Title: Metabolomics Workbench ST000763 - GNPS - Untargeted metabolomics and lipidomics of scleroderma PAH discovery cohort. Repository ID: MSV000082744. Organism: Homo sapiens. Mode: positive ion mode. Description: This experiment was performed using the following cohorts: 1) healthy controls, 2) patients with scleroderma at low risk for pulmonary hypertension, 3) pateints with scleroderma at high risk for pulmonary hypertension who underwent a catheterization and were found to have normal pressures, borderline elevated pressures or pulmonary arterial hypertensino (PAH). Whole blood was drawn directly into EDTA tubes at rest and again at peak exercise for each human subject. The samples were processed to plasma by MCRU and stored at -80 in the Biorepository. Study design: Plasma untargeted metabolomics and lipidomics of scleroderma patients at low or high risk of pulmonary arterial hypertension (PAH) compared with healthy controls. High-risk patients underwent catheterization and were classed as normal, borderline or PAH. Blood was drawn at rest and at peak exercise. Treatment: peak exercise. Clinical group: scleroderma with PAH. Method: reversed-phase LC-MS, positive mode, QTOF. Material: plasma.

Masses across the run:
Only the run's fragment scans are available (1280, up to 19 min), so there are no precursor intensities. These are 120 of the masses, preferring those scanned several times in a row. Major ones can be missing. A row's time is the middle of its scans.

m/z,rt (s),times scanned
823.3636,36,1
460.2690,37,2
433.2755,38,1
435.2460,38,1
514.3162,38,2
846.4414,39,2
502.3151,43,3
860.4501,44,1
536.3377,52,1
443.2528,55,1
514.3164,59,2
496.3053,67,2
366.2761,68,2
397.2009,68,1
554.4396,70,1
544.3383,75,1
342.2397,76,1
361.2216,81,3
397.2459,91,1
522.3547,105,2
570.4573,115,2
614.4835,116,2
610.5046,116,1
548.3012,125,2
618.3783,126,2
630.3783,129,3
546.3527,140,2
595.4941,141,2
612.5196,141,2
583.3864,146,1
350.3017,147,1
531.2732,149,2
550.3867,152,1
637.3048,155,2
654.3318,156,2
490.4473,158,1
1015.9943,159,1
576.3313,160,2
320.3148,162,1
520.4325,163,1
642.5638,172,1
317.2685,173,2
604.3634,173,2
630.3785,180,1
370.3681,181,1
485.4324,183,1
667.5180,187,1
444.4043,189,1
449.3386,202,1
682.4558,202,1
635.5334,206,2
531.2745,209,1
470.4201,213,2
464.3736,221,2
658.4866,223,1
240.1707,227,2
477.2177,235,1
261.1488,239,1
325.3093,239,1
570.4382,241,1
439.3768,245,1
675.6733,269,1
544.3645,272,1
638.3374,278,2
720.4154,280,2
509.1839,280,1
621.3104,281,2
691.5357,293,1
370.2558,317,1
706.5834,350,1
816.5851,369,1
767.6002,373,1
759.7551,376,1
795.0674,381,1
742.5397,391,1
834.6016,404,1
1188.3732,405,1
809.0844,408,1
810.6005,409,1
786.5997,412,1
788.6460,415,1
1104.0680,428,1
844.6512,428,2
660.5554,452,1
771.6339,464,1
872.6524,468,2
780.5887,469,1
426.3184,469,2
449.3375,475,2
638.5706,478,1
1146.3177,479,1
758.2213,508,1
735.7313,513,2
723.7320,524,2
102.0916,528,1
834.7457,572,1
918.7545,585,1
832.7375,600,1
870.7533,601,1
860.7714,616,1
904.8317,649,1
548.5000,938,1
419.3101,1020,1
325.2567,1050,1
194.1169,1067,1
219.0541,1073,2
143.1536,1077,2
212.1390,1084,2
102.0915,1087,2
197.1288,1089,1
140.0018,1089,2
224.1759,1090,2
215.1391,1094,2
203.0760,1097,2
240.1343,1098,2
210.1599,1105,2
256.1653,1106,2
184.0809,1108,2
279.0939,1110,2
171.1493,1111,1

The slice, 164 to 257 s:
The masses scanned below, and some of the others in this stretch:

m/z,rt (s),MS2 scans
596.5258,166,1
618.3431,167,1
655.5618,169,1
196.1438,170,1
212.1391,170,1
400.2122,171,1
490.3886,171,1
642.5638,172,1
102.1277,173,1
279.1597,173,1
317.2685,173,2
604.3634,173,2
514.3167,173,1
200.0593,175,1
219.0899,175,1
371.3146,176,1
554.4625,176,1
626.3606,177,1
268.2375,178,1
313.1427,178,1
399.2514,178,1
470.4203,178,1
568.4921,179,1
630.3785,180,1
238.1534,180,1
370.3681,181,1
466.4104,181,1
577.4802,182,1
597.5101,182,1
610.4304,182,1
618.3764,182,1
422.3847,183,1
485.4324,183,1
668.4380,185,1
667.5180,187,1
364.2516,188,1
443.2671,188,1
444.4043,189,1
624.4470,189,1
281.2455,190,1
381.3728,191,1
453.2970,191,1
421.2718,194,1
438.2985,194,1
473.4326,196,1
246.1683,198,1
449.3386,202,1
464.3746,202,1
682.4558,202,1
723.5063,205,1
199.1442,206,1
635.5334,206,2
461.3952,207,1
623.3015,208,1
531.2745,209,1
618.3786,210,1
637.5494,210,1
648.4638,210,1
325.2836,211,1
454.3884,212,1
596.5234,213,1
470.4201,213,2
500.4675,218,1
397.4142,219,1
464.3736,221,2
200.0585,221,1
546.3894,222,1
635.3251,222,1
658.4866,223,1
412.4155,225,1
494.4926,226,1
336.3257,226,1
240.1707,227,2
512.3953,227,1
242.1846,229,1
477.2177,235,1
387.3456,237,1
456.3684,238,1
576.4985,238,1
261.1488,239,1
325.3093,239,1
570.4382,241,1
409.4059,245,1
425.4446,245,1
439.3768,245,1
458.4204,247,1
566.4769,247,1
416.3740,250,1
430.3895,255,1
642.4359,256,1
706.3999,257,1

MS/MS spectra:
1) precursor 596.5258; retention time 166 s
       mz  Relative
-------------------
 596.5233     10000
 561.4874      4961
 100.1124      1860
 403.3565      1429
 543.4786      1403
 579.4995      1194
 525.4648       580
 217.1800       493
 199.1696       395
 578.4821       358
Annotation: Best ion formula, uncertain: C36H70NO5+. This ion alone may not settle the call.
Fragment ions: 596.5233 C36H70NO5+ (precursor); 579.4995 C36H67O5+ (loss of NH3); 561.4874 C36H65O4+ (loss of H2O + NH3); 543.4786 C36H63O3+ (loss of 2 H2O + NH3); 525.4648 C36H61O2+; 217.1800 C12H25O3+; 199.1696 C12H23O2+

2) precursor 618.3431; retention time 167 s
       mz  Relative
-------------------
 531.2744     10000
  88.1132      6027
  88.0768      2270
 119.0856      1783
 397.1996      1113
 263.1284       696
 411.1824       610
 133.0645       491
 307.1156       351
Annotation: Ranked ion formulas (unconfirmed): C37H48NO7+ 0.15. By mass alone: 119.0856 C9H11+, 88.1132 C5H14N+, 88.0768 C4H10NO+.

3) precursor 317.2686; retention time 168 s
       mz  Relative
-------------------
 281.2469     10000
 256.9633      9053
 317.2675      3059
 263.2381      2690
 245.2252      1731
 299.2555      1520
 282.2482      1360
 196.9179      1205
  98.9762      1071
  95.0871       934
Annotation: Tentatively 9,10-Dihydroxystearic acid, CCCCCCCCC(O)C(O)CCCCCCCC(=O)O or a related isomer (C18H36O4, [M+H]+).
Fragment ions: 317.2675 C18H37O4+ (precursor); 281.2469 C18H33O2+ (loss of 2 H2O); 263.2381 C18H31O+ (loss of 3 H2O); 245.2252 C18H29+
Chance of each structure for C18H36O4 [M+H]+: 32% 9,10-Dihydroxystearic acid, CCCCCCCCC(O)C(O)CCCCCCCC(=O)O; 4% 10,11-dihydroxy stearic acid, CCCCCCCC(O)C(O)CCCCCCCCC(=O)O; 64% not listed

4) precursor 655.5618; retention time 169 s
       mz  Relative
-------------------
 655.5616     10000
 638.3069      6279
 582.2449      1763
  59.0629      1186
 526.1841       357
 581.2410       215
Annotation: Best ion formula, uncertain: C38H75N2O6+. This ion alone may not settle the call.

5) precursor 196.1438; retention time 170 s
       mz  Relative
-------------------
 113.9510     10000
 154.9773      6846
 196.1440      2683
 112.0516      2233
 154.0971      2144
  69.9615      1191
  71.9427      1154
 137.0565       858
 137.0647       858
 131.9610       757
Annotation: Best ion formula, uncertain: C10H18N3O+. This ion alone may not settle the call. Much of the strong signal is not assigned to this ion.

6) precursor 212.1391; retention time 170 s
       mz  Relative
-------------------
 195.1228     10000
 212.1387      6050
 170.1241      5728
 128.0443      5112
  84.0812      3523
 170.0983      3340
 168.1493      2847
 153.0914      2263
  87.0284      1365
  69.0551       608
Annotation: Neutral losses: CO2 to 168.1493. By mass alone: 84.0812 C5H10N+. Possible markers: 84.0812 (lysine or pipecolate immonium).

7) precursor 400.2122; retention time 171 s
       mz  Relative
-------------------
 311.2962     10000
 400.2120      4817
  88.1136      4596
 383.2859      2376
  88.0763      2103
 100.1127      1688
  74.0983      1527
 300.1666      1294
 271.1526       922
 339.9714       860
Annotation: By mass alone: 100.1127 C6H14N+, 88.0763 C4H10NO+.

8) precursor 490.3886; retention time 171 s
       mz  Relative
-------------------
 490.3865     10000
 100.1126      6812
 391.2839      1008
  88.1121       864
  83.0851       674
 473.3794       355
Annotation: Likely formula C30H51NO4 ([M+H]+, ion C30H52NO4+).
Fragment ions: 490.3865 C30H52NO4+ (precursor); 391.2839 C24H39O4+ (loss of C6H13N); 100.1126 C6H14N+; 88.1121 C5H14N+; 83.0851 C6H11+

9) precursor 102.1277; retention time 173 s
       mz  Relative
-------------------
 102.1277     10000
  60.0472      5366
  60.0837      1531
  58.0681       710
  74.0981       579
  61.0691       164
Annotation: Best ion formula, uncertain: C6H16N+.

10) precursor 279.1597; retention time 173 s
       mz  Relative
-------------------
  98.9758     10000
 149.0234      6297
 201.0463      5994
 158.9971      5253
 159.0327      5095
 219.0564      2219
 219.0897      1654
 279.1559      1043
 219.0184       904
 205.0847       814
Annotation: Likely calcium adduct ion: CaC10H27N2O4+.

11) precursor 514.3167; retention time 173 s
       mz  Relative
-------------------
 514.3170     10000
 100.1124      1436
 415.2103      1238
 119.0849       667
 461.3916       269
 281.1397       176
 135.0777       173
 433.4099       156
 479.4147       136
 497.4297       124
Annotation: By mass alone: 119.0849 C9H11+, 100.1124 C6H14N+.

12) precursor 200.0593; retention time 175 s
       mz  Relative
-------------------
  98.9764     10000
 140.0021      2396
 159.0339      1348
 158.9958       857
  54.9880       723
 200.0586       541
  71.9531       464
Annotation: Likely calcium adduct ion: CaC7H14NO3+.

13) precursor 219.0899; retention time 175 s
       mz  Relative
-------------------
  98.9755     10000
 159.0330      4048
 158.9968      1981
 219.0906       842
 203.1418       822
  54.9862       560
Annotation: Reads as metal adduct ion.

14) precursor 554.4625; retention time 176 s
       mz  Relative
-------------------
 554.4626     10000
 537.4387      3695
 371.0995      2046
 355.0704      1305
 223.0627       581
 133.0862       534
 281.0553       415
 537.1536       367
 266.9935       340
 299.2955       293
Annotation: Reads as siloxane background ion.

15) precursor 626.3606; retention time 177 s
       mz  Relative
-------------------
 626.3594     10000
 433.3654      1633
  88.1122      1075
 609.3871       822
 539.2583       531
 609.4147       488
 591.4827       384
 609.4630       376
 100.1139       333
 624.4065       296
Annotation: By mass alone: 88.1122 C5H14N+.

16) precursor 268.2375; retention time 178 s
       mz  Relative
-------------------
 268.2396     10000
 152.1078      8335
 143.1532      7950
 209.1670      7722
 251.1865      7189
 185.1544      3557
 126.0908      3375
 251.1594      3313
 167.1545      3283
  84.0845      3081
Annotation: By mass alone: 167.1545 C10H19N2+, 152.1078 C9H14NO+, 143.1532 C8H19N2+.

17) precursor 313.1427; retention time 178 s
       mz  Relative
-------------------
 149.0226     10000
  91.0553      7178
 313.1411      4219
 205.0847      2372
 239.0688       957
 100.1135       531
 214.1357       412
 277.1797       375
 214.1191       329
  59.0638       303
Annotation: Likely Benzyl butyl phthalate, CCCCOC(=O)c1ccccc1C(=O)OCc1ccccc1 or a close isomer (C19H20O4, [M+H]+). Class: Benzene and substituted derivatives. This scan alone may not settle the call.
Fragment ions: 313.1411 C19H21O4+ (precursor); 239.0688 C15H11O3+ (loss of C4H10O); 205.0847 C12H13O3+ (loss of C7H8O); 149.0226 C8H5O3+ (loss of C11H16O); 91.0553 C7H7+

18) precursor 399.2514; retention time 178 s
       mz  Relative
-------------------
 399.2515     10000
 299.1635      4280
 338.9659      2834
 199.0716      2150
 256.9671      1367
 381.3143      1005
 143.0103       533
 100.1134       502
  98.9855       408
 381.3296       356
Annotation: Likely Tri(butoxyethyl)phosphate, CCCCOCCOP(=O)(OCCOCCCC)OCCOCCCC (C18H39O7P, [M+H]+).

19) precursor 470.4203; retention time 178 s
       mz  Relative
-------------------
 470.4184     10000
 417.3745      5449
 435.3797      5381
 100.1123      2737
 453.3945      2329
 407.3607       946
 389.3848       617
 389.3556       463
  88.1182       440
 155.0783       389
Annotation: The ion is C28H56NO4+. This scan alone may not settle the call.
Fragment ions: 470.4184 C28H56NO4+ (precursor); 453.3945 C28H53O4+ (loss of NH3); 417.3745 C28H49O2+ (loss of 2 H2O + NH3); 100.1123 C6H14N+

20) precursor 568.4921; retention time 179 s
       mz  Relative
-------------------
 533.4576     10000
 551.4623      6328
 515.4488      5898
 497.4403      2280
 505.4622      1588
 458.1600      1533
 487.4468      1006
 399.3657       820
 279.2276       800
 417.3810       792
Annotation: Likely formula C34H62O5 ([M+NH4]+, ion C34H66NO5+). This scan alone may not settle the call.
Fragment ions: 533.4576 C34H61O4+ (loss of H2O + NH3); 515.4488 C34H59O3+ (loss of 2 H2O + NH3); 505.4622 C33H61O3+ (loss of CH5NO2)

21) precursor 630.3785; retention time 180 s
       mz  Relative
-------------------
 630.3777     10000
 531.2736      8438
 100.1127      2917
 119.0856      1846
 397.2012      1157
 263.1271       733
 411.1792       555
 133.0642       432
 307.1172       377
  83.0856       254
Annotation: Ranked ion formulas (unconfirmed): C39H52NO6+ 0.19. By mass alone: 119.0856 C9H11+, 100.1127 C6H14N+.

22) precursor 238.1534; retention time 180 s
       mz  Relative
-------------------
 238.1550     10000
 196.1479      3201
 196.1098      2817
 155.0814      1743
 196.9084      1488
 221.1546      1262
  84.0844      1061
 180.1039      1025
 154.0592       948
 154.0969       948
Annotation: Best ion formula, uncertain: C12H20N3O2+. This scan alone may not settle the call.

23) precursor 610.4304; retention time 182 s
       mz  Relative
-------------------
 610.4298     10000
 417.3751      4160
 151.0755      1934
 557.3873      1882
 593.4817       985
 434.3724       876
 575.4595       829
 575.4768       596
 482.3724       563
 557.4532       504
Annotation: Likely formula C34H56O8 ([M+NH4]+, ion C34H60NO8+).
Fragment ions: 610.4298 C34H60NO8+ (precursor); 557.3873 C34H53O6+ (loss of 2 H2O + NH3); 482.3724 C32H50O3+•; 417.3751 C28H49O2+ (loss of C6H11NO6); 151.0755 C9H11O2+
Chance of each structure for C34H56O8 [M+NH4]+: 12% Cc1c(OC2OC(C(=O)O)C(O)C(O)C2O)cc2c(c1C)OC(C)(CCCC(C)CCCC(C)CCCC(C)C)CC2 (in silico); 88% not listed

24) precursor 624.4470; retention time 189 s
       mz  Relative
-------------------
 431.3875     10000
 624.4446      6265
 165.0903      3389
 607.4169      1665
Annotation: Likely formula C35H58O8 ([M+NH4]+, ion C35H62NO8+). Class: Prenol lipids.
Fragment ions: 624.4446 C35H62NO8+ (precursor); 607.4169 C35H59O8+ (loss of NH3); 431.3875 C29H51O2+ (loss of C6H11NO6); 165.0903 C10H13O2+
Chance of each structure for C35H58O8 [M+NH4]+: 23% Cc1c(C)c2c(c(C)c1OC1OC(C(=O)O)C(O)C(O)C1O)CCC(C)(CCCC(C)CCCC(C)CCCC(C)C)O2 (in silico); 77% not listed

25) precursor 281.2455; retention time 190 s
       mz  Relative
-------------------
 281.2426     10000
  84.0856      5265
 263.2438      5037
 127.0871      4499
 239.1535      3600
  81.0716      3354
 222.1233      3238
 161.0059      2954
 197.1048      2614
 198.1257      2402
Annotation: No annotation.

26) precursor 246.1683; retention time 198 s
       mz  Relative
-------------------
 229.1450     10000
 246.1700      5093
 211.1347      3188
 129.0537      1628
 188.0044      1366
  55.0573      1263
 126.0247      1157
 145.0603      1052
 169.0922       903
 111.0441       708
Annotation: No annotation.

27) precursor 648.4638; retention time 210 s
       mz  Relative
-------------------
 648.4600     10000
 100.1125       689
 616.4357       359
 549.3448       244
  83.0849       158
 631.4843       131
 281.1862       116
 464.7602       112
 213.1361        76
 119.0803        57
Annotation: Neutral losses: CH4O to 616.4357. By mass alone: 100.1125 C6H14N+, 83.0849 C6H11+.

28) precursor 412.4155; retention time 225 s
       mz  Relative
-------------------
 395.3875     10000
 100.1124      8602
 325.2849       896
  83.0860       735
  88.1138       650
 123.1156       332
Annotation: Likely formula C26H53NO2 ([M+H]+, ion C26H54NO2+).
Fragment ions: 395.3875 C26H51O2+ (loss of NH3); 100.1124 C6H14N+; 83.0860 C6H11+
Chance of each structure for C26H53NO2 [M+H]+: 11% N-(1-hydroxyhexan-2-yl)icosanamide, CCCCCCCCCCCCCCCCCCCC(=O)NC(CO)CCCC; 4% 2-aminoethyl tetracosanoate, CCCCCCCCCCCCCCCCCCCCCCCC(=O)OCCN; 4% CCCCCCCCCCCCCCCCCCCC(=O)NCCCCCCO (in silico); 81% not listed

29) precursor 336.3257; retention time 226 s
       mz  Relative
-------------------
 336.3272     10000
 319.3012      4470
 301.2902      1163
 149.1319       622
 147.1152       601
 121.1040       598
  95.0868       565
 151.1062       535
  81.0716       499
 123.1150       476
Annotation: The ion is C22H42NO+.
Fragment ions: 336.3272 C22H42NO+ (precursor); 319.3012 C22H39O+ (loss of NH3); 301.2902 C22H37+ (loss of H2O + NH3); 149.1319 C11H17+ (loss of C11H25NO)

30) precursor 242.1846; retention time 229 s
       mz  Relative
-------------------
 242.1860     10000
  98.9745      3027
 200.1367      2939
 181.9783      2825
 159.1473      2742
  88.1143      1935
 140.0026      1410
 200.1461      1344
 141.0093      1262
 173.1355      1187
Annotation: Neutral losses: C3H6 to 200.1367.

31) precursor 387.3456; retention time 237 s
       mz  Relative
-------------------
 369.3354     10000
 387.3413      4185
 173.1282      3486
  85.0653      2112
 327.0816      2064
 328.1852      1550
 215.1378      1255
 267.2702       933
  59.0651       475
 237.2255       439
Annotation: Likely formula C23H46O4 ([M+H]+, ion C23H47O4+). Class: Fatty Acyls.
Fragment ions: 369.3354 C23H45O3+ (loss of H2O); 85.0653 C5H9O+
Chance of each structure for C23H46O4 [M+H]+: 34% [3-hydroxy-2-(hydroxymethyl)-2-methylpropyl] octadecanoate, CCCCCCCCCCCCCCCCCC(=O)OCC(C)(CO)CO; 66% not listed

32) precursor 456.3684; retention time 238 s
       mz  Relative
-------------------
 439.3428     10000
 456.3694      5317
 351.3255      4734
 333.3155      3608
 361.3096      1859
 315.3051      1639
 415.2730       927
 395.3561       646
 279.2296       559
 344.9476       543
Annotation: Likely formula C26H46O5 ([M+NH4]+, ion C26H50NO5+).
Fragment ions: 456.3694 C26H50NO5+ (precursor); 439.3428 C26H47O5+ (loss of NH3); 361.3096 C24H41O2+; 351.3255 C23H43O2+ (loss of C3H7NO3); 333.3155 C23H41O+ (loss of C3H9NO4); 315.3051 C23H39+
Chance of each structure for C26H46O5 [M+NH4]+: 46% CCCCCCCCCCCCCCCCCC=C1CC(CO)(COC(C)=O)OC1=O; 54% not listed

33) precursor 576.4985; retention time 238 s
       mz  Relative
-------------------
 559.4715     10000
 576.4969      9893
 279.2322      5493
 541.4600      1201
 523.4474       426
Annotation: Likely formula C36H62O4 ([M+NH4]+, ion C36H66NO4+). Class: Fatty Acyls.
Fragment ions: 576.4969 C36H66NO4+ (precursor); 559.4715 C36H63O4+ (loss of NH3); 541.4600 C36H61O3+ (loss of H2O + NH3); 523.4474 C36H59O2+ (loss of 2 H2O + NH3); 279.2322 C18H31O2+

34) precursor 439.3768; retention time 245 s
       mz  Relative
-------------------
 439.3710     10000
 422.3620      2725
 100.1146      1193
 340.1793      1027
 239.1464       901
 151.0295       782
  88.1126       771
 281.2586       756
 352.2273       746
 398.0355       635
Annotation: By mass alone: 88.1126 C5H14N+.

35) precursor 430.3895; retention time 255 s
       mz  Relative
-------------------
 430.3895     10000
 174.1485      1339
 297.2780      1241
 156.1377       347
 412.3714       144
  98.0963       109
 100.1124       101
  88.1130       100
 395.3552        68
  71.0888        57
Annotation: Likely formula C25H51NO4 ([M+H]+, ion C25H52NO4+).
Fragment ions: 430.3895 C25H52NO4+ (precursor); 297.2780 C19H37O2+ (loss of C6H15NO2); 174.1485 C9H20NO2+; 156.1377 C9H18NO+; 100.1124 C6H14N+; 98.0963 C6H12N+; 88.1130 C5H14N+
Chance of each structure for C25H51NO4 [M+H]+: 17% CCCCCCCCCCCCCCCC(=O)OC(C)CN(CC(C)O)CC(C)O (in silico); 83% not listed

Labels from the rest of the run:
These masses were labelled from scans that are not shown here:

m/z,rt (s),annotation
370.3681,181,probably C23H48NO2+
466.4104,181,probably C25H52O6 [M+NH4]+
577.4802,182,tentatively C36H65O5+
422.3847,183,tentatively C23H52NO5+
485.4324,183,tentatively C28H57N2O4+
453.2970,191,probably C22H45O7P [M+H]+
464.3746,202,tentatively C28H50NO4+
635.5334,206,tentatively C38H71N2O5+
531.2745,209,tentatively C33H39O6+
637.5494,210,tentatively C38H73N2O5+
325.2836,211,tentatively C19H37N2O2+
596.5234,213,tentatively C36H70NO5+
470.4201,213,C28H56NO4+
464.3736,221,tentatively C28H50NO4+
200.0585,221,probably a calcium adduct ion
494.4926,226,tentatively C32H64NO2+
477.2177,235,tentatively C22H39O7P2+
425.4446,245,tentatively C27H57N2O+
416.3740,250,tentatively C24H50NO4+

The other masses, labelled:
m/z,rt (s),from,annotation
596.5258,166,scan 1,tentatively C36H70NO5+
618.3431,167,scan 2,not assigned
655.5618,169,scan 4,tentatively C38H75N2O6+
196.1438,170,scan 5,tentatively C10H18N3O+ (the spectrum may be mixed)
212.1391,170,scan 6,not assigned
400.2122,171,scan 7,not assigned
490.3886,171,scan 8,probably C30H51NO4 [M+H]+
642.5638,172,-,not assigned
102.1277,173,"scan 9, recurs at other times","tentatively C6H16N+ (perhaps background, or a peak's tail)"
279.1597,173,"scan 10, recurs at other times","probably a calcium adduct ion (perhaps background, or a peak's tail)"
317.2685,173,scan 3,"tentatively 9,10-Dihydroxystearic acid or an isomer, C18H36O4 [M+H]+"
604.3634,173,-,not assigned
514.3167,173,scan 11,not assigned
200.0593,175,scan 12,probably a calcium adduct ion
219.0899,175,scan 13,probably a metal adduct ion
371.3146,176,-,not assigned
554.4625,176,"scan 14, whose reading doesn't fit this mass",not assigned
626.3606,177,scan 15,not assigned
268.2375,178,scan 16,not assigned
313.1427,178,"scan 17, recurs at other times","likely Benzyl butyl phthalate or an isomer, C19H20O4 [M+H]+, usually a lab contaminant (perhaps background, or a peak's tail)"
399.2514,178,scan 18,"likely Tri(butoxyethyl)phosphate, C18H39O7P [M+H]+, usually a lab contaminant"
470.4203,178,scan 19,probably C28H56NO4+
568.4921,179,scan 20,probably C34H62O5 [M+NH4]+
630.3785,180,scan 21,not assigned
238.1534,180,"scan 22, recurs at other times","tentatively C12H20N3O2+ (perhaps background, or a peak's tail)"
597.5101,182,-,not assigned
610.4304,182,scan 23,probably C34H56O8 [M+NH4]+
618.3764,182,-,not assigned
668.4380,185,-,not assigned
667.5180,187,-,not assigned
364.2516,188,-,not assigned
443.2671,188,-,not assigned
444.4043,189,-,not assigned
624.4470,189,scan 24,probably C35H58O8 [M+NH4]+
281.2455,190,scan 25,not assigned
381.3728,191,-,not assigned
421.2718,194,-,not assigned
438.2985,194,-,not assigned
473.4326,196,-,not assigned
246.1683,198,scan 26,not assigned
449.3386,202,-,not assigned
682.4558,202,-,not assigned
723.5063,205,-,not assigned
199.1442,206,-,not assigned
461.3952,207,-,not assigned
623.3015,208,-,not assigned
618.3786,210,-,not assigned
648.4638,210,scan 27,not assigned
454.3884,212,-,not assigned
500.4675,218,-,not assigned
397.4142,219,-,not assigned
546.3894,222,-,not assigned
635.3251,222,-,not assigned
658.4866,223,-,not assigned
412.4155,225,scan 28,probably C26H53NO2 [M+H]+
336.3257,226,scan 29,C22H42NO+
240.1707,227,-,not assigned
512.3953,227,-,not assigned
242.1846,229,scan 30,not assigned
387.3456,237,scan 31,probably C23H46O4 [M+H]+
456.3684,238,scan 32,probably C26H46O5 [M+NH4]+
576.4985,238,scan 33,probably C36H62O4 [M+NH4]+
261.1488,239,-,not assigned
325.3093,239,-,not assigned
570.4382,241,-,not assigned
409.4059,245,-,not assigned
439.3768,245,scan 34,not assigned
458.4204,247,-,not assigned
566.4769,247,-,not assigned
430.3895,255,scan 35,probably C25H51NO4 [M+H]+
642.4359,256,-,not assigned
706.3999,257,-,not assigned